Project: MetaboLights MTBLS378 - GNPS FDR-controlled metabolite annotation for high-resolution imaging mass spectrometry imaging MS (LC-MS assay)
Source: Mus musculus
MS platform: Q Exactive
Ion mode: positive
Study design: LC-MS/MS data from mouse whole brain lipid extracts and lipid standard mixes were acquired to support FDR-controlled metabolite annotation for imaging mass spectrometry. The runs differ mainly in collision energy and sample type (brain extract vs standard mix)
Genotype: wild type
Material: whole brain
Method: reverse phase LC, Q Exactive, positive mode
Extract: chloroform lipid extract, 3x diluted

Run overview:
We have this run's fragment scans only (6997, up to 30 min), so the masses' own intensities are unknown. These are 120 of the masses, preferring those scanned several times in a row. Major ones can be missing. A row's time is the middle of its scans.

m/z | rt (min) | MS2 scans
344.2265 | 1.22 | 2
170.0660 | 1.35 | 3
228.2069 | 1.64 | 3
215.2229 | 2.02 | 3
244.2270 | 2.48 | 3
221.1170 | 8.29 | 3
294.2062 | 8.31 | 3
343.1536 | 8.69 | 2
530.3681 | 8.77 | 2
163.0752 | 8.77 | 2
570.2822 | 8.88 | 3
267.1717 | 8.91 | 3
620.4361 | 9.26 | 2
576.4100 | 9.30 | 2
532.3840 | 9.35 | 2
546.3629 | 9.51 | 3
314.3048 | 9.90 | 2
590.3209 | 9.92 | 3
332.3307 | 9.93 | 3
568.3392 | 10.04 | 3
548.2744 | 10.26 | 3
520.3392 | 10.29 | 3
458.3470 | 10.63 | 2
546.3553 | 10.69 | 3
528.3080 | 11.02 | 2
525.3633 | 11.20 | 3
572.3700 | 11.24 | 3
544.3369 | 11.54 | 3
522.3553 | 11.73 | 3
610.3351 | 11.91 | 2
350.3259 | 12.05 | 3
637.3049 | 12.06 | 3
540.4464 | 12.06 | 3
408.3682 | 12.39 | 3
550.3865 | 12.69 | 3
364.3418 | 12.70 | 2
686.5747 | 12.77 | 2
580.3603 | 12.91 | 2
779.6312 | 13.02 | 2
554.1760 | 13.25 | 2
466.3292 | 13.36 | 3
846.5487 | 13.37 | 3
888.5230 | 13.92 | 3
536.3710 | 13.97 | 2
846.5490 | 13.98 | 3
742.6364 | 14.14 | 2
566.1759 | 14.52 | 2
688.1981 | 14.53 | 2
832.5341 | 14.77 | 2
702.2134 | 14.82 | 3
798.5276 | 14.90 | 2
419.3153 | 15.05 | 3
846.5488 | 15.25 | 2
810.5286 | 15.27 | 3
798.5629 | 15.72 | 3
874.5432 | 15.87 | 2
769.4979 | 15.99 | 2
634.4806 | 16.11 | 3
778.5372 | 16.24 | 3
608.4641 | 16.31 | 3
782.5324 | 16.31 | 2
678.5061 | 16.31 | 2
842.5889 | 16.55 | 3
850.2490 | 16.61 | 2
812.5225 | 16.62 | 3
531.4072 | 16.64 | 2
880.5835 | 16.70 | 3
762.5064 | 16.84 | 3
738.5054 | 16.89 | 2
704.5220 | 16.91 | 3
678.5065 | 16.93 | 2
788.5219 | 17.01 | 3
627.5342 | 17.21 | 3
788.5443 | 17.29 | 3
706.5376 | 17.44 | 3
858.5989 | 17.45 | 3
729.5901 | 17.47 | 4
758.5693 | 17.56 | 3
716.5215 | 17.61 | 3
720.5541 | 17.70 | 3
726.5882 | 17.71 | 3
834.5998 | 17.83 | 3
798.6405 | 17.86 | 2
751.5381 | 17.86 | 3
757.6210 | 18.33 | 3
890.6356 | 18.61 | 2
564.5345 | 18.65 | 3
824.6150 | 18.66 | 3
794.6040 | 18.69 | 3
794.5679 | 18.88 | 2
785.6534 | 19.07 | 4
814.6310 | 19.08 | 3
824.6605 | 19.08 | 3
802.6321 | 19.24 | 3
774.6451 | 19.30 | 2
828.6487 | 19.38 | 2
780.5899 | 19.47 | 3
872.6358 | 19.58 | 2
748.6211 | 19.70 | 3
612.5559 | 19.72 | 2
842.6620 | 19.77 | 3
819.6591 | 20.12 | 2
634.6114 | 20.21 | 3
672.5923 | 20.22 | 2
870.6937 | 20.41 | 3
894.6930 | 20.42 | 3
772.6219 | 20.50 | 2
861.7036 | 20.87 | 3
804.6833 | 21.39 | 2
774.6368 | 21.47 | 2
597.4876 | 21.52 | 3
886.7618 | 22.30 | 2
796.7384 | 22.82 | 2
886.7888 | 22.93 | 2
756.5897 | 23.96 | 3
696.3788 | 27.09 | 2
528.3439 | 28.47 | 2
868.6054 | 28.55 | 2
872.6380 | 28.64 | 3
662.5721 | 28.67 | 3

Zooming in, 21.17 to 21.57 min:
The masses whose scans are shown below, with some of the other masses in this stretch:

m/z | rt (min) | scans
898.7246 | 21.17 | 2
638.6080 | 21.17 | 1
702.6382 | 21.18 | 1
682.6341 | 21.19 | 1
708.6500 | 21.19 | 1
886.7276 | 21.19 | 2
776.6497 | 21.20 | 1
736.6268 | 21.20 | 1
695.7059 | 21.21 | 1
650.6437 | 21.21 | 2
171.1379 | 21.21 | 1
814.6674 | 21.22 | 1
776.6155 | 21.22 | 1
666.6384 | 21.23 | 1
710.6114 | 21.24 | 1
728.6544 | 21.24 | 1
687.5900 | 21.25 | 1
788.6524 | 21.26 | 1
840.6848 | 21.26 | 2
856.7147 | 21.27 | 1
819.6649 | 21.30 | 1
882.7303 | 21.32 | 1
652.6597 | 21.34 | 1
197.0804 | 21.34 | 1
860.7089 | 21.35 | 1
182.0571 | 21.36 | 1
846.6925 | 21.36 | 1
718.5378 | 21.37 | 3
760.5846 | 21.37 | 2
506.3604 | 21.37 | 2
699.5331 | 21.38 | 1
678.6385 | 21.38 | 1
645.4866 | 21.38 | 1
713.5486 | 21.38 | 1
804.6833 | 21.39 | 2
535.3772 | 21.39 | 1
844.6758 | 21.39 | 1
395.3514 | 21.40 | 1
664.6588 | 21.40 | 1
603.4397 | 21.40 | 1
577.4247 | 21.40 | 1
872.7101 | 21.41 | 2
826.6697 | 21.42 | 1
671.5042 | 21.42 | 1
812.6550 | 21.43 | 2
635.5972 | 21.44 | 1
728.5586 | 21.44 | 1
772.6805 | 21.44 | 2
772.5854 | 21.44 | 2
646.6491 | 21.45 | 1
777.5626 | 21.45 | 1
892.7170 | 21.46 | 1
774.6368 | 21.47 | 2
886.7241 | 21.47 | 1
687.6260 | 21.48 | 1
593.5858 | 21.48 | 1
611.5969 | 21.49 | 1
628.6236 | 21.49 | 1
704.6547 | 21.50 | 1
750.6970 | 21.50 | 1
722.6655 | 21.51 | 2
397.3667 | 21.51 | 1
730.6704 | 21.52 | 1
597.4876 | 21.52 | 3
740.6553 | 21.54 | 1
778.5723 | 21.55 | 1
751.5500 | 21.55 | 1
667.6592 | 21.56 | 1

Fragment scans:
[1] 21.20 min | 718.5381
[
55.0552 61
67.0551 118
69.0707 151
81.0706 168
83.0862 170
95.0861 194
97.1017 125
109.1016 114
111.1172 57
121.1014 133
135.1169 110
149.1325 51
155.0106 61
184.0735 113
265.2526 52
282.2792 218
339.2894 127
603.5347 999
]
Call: The ion is C39H77NO8P+. Estimated probability 0.99. Class: Glycerophospholipids.
Fragment ions: 55.0552 C4H7+ | 67.0551 C5H7+ | 69.0707 C5H9+ | 81.0706 C6H9+ | 83.0862 C6H11+ | 95.0861 C7H11+ | 97.1017 C7H13+ | 109.1016 C8H13+ | 111.1172 C8H15+ | 121.1014 C9H13+ | 135.1169 C10H15+ | 149.1325 C11H17+ | 155.0106 C3H8O5P+ | 265.2526 C18H33O+ | 282.2792 C18H36NO+ | 339.2894 C21H39O3+

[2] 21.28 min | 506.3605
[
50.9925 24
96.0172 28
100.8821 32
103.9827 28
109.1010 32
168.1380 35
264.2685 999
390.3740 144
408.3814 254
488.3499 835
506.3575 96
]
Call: The ion is C26H53NO6P+.

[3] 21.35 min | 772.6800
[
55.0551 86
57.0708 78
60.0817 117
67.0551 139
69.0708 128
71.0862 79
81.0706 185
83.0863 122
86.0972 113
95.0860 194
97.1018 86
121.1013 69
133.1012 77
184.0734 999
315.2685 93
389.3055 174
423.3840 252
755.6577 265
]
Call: Precursor loses NH3 to 755.6577. Low-mass fragments fit 133.1012 C10H13+, 121.1013 C9H13+, 97.1018 C7H13+, 95.0860 C7H11+, 86.0972 C5H12N+, 83.0863 C6H11+, 81.0706 C6H9+, 71.0862 C5H11+, 69.0708 C5H9+, 67.0551 C5H7+, 60.0817 C3H10N+, 55.0551 C4H7+. No confident formula. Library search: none.

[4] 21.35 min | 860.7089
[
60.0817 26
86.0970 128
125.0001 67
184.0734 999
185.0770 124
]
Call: Lipid: PC 41:0 (C49H98NO8P, [M+H]+). Only the total of carbons and double bonds is known.
Fragment ions: 86.0970 C5H12N+ | 125.0001 C2H6O4P+

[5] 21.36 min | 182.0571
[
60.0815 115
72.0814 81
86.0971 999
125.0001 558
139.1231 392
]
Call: Likely formula C5H12NO4P ([M+H]+, ion C5H13NO4P+). Estimated probability 0.78.
Fragment ions: 60.0815 C3H10N+ (C2H3O4P lost) | 72.0814 C4H10N+ (CH3O4P lost) | 86.0971 C5H12N+ (HO4P lost) | 125.0001 C2H6O4P+ (C3H7N lost)

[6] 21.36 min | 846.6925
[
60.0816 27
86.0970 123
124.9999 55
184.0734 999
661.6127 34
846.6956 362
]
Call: Lipid: PC 40:0 (C48H96NO8P, [M+H]+).
Fragment ions: 86.0970 C5H12N+ | 124.9999 C2H6O4P+ | 846.6956 precursor

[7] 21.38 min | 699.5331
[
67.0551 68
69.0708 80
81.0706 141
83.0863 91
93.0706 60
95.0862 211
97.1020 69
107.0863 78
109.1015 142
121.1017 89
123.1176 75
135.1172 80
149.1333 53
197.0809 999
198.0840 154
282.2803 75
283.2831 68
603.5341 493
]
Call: Low-mass fragments fit 149.1333 C11H17+, 135.1172 C10H15+, 123.1176 C9H15+, 121.1017 C9H13+, 109.1015 C8H13+, 107.0863 C8H11+, 97.1020 C7H13+, 95.0862 C7H11+, 93.0706 C7H9+, 83.0863 C6H11+, 81.0706 C6H9+, 69.0708 C5H9+, 67.0551 C5H7+. No confident formula. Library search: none.

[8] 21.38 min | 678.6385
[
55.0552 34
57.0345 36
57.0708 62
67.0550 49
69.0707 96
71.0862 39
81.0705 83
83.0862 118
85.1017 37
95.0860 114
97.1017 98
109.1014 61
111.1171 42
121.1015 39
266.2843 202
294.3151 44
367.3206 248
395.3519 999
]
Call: The ion is C43H84NO4+.

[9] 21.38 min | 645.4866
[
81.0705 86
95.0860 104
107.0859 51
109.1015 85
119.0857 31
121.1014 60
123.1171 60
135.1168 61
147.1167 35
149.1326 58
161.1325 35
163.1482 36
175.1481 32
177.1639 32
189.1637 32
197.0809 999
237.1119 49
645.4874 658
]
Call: Low-mass fragments fit 149.1326 C11H17+, 135.1168 C10H15+, 123.1171 C9H15+, 121.1014 C9H13+, 109.1015 C8H13+, 107.0859 C8H11+, 95.0860 C7H11+, 81.0705 C6H9+. No confident formula. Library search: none.

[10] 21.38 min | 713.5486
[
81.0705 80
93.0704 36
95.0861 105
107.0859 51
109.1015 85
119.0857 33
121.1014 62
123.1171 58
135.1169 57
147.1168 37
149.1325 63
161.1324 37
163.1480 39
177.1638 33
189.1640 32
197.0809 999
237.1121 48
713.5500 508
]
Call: Tentative composition C48H73O4+. Estimated probability 0.55.
Fragment ions: 81.0705 C6H9+ | 95.0861 C7H11+ | 107.0859 C8H11+ | 109.1015 C8H13+ | 121.1014 C9H13+ | 123.1171 C9H15+ | 135.1169 C10H15+ | 149.1325 C11H17+ | 197.0809 C10H13O4+ | 713.5500 precursor

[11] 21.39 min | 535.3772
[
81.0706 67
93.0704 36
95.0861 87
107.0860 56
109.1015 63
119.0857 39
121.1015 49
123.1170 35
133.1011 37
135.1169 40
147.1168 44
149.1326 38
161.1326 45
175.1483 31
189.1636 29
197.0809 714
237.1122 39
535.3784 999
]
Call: Tentative composition C35H51O4+. Estimated probability 0.59.
Fragment ions: 81.0706 C6H9+ | 93.0704 C7H9+ | 95.0861 C7H11+ | 107.0860 C8H11+ | 109.1015 C8H13+ | 119.0857 C9H11+ | 121.1015 C9H13+ | 123.1170 C9H15+ | 133.1011 C10H13+ | 135.1169 C10H15+ | 147.1168 C11H15+ | 149.1326 C11H17+ | 161.1326 C12H17+ | 175.1483 C13H19+ | 189.1636 C14H21+ | 197.0809 C10H13O4+ | 237.1122 C13H17O4+ | 535.3784 precursor

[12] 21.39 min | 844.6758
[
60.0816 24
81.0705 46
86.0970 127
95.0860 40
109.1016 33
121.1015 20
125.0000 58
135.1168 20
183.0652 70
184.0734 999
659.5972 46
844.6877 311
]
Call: phosphatidylcholine; PC 40:1; C48H94NO8P; [M+H]+.
Fragment ions: 81.0705 C6H9+ | 86.0970 C5H12N+ | 95.0860 C7H11+ | 125.0000 C2H6O4P+ | 183.0652 C9H11O4+ | 659.5972 C43H79O4+ | 844.6877 precursor

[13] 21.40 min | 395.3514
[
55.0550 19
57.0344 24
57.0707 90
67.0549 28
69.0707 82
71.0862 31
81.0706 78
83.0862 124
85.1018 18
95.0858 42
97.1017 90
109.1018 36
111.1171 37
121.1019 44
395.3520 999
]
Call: The ion is C25H47O3+. Estimated probability 1.00. Class: Fatty Acyls.
Fragment ions: 55.0550 C4H7+ | 57.0344 C3H5O+ | 57.0707 C4H9+ | 67.0549 C5H7+ | 69.0707 C5H9+ | 71.0862 C5H11+ | 81.0706 C6H9+ | 83.0862 C6H11+ | 85.1018 C6H13+ | 95.0858 C7H11+ | 97.1017 C7H13+ | 109.1018 C8H13+ | 111.1171 C8H15+ | 121.1019 C9H13+ | 395.3520 precursor

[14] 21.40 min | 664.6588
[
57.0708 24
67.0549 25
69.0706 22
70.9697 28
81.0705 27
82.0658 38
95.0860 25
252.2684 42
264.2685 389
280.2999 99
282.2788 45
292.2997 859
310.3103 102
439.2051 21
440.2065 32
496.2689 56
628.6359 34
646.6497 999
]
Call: ceramide; Cer 43:1;O2; C43H85NO3; [M+H]+.
Fragment ions: 264.2685 C18H34N+ | 280.2999 C19H38N+ | 646.6497 C43H84NO2+ (H2O lost)

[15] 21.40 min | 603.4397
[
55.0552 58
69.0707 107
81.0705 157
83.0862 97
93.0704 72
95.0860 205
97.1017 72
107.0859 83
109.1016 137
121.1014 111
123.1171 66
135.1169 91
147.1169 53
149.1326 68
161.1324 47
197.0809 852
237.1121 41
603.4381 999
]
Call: Formula candidates: C40H59O4+, score 0.67. The first would be C40H58O4 as [M+H]+. Assuming C40H59O4+: assigned ions: 237.1121 C13H17O4+, 197.0809 C10H13O4+, 161.1324 C12H17+, 149.1326 C11H17+, 147.1169 C11H15+, 135.1169 C10H15+, 123.1171 C9H15+, 121.1014 C9H13+, 109.1016 C8H13+, 107.0859 C8H11+, 97.1017 C7H13+, 95.0860 C7H11+, 93.0704 C7H9+, 83.0862 C6H11+, 81.0705 C6H9+, 69.0707 C5H9+, 55.0552 C4H7+. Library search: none.

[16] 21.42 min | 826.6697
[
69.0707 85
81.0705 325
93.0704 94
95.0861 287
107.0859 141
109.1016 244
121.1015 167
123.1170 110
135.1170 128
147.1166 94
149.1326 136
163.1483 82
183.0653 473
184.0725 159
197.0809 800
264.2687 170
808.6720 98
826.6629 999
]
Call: Low-mass fragments fit 163.1483 C12H19+, 149.1326 C11H17+, 135.1170 C10H15+, 123.1170 C9H15+, 121.1015 C9H13+, 109.1016 C8H13+, 107.0859 C8H11+, 95.0861 C7H11+, 93.0704 C7H9+, 81.0705 C6H9+, 69.0707 C5H9+. No confident formula. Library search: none.

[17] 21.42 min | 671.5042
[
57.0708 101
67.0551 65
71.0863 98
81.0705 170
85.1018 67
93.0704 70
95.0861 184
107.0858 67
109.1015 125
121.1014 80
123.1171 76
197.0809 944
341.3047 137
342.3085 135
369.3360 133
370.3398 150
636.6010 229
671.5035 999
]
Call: Low-mass fragments fit 123.1171 C9H15+, 121.1014 C9H13+, 109.1015 C8H13+, 107.0858 C8H11+, 95.0861 C7H11+, 93.0704 C7H9+, 85.1018 C6H13+, 81.0705 C6H9+, 71.0863 C5H11+, 67.0551 C5H7+. No confident formula. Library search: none.

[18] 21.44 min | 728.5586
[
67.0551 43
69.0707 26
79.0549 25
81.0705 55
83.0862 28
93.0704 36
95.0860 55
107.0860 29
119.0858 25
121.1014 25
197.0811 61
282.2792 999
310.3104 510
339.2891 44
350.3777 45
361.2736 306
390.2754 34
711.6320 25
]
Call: Probably PE O-36:3, C41H78NO7P, as [M+H]+. Estimated probability 0.82.
Fragment ions: 67.0551 C5H7+ | 81.0705 C6H9+ | 95.0860 C7H11+ | 197.0811 C10H13O4+ | 282.2792 C18H36NO+

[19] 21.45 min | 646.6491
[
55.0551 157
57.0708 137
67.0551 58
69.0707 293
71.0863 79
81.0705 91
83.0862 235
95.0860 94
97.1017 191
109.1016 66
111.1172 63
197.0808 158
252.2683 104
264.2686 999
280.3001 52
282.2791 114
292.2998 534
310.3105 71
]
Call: Appears at about the same time as scan 14, and the two masses fit one molecule, C43H85NO3, as [M+H]+ there and [M+H-H2O]+ here. That would make the ion C43H84NO2+.
Fragment ions: 55.0551 C4H7+ | 57.0708 C4H9+ | 67.0551 C5H7+ | 69.0707 C5H9+ | 71.0863 C5H11+ | 81.0705 C6H9+ | 83.0862 C6H11+ | 95.0860 C7H11+ | 97.1017 C7H13+ | 109.1016 C8H13+ | 111.1172 C8H15+ | 264.2686 C18H34N+ | 280.3001 C19H38N+ | 282.2791 C18H36NO+ | 310.3105 C20H40NO+

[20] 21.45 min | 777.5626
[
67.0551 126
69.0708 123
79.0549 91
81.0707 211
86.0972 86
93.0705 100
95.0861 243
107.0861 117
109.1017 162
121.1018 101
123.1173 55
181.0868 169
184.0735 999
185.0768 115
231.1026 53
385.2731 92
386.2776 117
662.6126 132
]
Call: Tentative composition C45H79NO7P+. Estimated probability 0.86. Class: Glycerophospholipids. What was isolated is the M+1 isotope of that ion.

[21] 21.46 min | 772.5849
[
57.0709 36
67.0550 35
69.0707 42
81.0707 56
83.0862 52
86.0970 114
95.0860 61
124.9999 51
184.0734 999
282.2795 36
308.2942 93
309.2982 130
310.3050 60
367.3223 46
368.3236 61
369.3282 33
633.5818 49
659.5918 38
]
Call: The ion is C43H83NO8P+. Estimated probability 0.93. Class: Glycerophospholipids.
Fragment ions: 69.0707 C5H9+ | 81.0707 C6H9+ | 83.0862 C6H11+ | 86.0970 C5H12N+ | 95.0860 C7H11+ | 124.9999 C2H6O4P+ | 367.3223 C23H43O3+ | 633.5818 C41H77O4+ (C2H6NO4P lost)

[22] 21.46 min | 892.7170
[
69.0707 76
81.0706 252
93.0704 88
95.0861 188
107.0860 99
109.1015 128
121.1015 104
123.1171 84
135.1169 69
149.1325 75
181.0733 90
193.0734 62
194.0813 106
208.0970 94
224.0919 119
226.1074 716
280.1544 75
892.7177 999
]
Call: Low-mass fragments fit 149.1325 C11H17+, 135.1169 C10H15+, 123.1171 C9H15+, 121.1015 C9H13+, 109.1015 C8H13+, 107.0860 C8H11+, 95.0861 C7H11+, 93.0704 C7H9+, 81.0706 C6H9+, 69.0707 C5H9+. No confident formula. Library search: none.

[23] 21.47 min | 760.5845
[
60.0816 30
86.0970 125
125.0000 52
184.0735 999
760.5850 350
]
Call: Fragments are those of a phosphatidylcholine. Mass fits PC 34:1, C42H82NO8P, as [M+H]+.
Fragment ions: 86.0970 C5H12N+ | 125.0000 C2H6O4P+ | 760.5850 precursor

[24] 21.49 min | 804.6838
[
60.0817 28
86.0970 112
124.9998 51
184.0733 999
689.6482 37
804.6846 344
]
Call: ether phosphatidylcholine; PC O-38:0; C46H94NO7P; [M+H]+.
Fragment ions: 86.0970 C5H12N+ | 124.9998 C2H6O4P+ | 804.6846 precursor

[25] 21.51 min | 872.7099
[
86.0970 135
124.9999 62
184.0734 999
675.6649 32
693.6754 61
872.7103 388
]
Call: PC 42:1, C50H98NO8P, [M+H]+; phosphatidylcholine by its class-specific fragments. Only the total of carbons and double bonds is known.
Fragment ions: 86.0970 C5H12N+ | 124.9999 C2H6O4P+ | 693.6754 C45H89O4+ (C5H10NO4P lost) | 872.7103 precursor

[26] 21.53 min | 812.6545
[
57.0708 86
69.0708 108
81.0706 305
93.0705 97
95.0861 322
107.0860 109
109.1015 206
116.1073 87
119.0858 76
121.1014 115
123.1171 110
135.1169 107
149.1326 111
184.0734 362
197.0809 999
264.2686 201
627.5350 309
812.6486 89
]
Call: Low-mass fragments fit 149.1326 C11H17+, 135.1169 C10H15+, 123.1171 C9H15+, 121.1014 C9H13+, 119.0858 C9H11+, 116.1073 C6H14NO+, 109.1015 C8H13+, 107.0860 C8H11+, 95.0861 C7H11+, 93.0705 C7H9+, 81.0706 C6H9+, 69.0708 C5H9+. No confident formula. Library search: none.

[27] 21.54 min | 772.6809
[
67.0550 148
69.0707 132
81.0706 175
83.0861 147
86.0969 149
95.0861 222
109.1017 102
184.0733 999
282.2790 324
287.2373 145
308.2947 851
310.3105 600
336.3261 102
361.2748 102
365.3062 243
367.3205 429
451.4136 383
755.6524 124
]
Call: Low-mass fragments fit 109.1017 C8H13+, 95.0861 C7H11+, 86.0969 C5H12N+, 83.0861 C6H11+, 81.0706 C6H9+, 69.0707 C5H9+, 67.0550 C5H7+. No confident formula. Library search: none.

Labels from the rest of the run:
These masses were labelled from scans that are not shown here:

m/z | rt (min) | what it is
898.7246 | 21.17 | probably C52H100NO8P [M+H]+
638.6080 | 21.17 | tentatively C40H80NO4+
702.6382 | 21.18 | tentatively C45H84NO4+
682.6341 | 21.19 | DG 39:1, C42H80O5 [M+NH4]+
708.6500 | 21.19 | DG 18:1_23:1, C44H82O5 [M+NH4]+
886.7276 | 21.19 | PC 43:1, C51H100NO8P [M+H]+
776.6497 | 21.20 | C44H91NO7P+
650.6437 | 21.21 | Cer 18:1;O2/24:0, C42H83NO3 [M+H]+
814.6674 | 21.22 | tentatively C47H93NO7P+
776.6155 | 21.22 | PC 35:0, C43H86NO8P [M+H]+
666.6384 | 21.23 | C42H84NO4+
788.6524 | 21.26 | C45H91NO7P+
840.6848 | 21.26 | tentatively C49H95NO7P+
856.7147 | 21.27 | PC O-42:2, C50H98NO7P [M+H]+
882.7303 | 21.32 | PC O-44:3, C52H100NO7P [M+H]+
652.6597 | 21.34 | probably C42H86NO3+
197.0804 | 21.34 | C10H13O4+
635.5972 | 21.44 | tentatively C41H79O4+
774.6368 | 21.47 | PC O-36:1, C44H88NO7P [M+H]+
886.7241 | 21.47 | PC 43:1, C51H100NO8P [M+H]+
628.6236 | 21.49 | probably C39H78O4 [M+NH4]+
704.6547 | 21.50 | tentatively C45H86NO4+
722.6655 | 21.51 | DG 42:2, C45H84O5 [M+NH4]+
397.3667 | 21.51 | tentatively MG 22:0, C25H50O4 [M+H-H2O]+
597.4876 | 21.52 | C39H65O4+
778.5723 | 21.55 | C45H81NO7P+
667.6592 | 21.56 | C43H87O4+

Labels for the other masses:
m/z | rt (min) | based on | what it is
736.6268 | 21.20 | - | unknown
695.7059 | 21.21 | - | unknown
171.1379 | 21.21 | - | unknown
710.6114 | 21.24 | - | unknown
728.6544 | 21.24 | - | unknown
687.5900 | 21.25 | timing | probably [M+Na]+ of the molecule that gives 682.6341 (DG 39:1)
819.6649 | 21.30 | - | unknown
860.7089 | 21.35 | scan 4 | PC 41:0, C49H98NO8P [M+H]+
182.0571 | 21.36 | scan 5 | probably C5H12NO4P [M+H]+
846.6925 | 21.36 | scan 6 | PC 40:0, C48H96NO8P [M+H]+
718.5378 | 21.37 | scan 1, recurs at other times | C39H77NO8P+ (perhaps background, or a peak's tail)
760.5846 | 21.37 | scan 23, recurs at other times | PC 34:1, C42H82NO8P [M+H]+ (perhaps background, or a peak's tail)
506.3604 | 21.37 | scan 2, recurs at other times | probably C26H53NO6P+ (perhaps background, or a peak's tail)
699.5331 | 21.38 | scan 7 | unknown
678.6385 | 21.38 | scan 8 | probably C43H84NO4+
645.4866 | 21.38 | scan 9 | unknown
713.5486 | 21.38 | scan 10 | tentatively C48H73O4+
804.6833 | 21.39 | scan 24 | PC O-38:0, C46H94NO7P [M+H]+
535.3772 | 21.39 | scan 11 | tentatively C35H51O4+
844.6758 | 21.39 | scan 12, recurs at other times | PC 40:1, C48H94NO8P [M+H]+ (perhaps background, or a peak's tail)
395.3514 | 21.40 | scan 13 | C25H47O3+
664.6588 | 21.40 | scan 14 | Cer 43:1;O2, C43H85NO3 [M+H]+
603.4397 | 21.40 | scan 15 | unknown
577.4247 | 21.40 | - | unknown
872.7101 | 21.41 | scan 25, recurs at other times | PC 42:1, C50H98NO8P [M+H]+ (perhaps background, or a peak's tail)
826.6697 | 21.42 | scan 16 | unknown
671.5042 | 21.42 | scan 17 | unknown
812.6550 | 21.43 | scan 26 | unknown
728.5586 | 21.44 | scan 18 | likely PE O-36:3, C41H78NO7P [M+H]+
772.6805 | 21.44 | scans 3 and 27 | unknown
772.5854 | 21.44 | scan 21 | C43H83NO8P+
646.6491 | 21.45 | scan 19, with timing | probably [M+H-H2O]+ of the molecule that gives 664.6588 (Cer 43:1;O2)
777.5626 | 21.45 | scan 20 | perhaps an isotope peak of C45H79NO7P+
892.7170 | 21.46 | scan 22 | unknown
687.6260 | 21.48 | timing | probably [M+H-H2O]+ of the molecule that gives 722.6655 (DG 42:2)
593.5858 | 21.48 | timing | probably [M+H-H2O]+ of the molecule that gives 628.6236 (C39H78O4)
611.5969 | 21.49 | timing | probably [M+H]+ of the molecule that gives 628.6236 (C39H78O4)
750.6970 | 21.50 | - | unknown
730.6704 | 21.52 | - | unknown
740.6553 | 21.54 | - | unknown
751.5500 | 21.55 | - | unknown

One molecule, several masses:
- At 21.19 min, 2 masses probably come from one molecule, DG 39:1 (C42H80O5): 682.6341 [M+NH4]+ and 687.5900 [M+Na]+.
- At 21.40 min, 2 masses probably come from one molecule, Cer 43:1;O2 (C43H85NO3): 664.6588 [M+H]+ and 646.6491 [M+H-H2O]+.
- At 21.49 min, 3 masses probably come from one molecule, C39H78O4: 628.6236 [M+NH4]+, 611.5969 [M+H]+ and 593.5858 [M+H-H2O]+.
- At 21.51 min, 2 masses probably come from one molecule, DG 42:2 (C45H84O5): 722.6655 [M+NH4]+ and 687.6260 [M+H-H2O]+.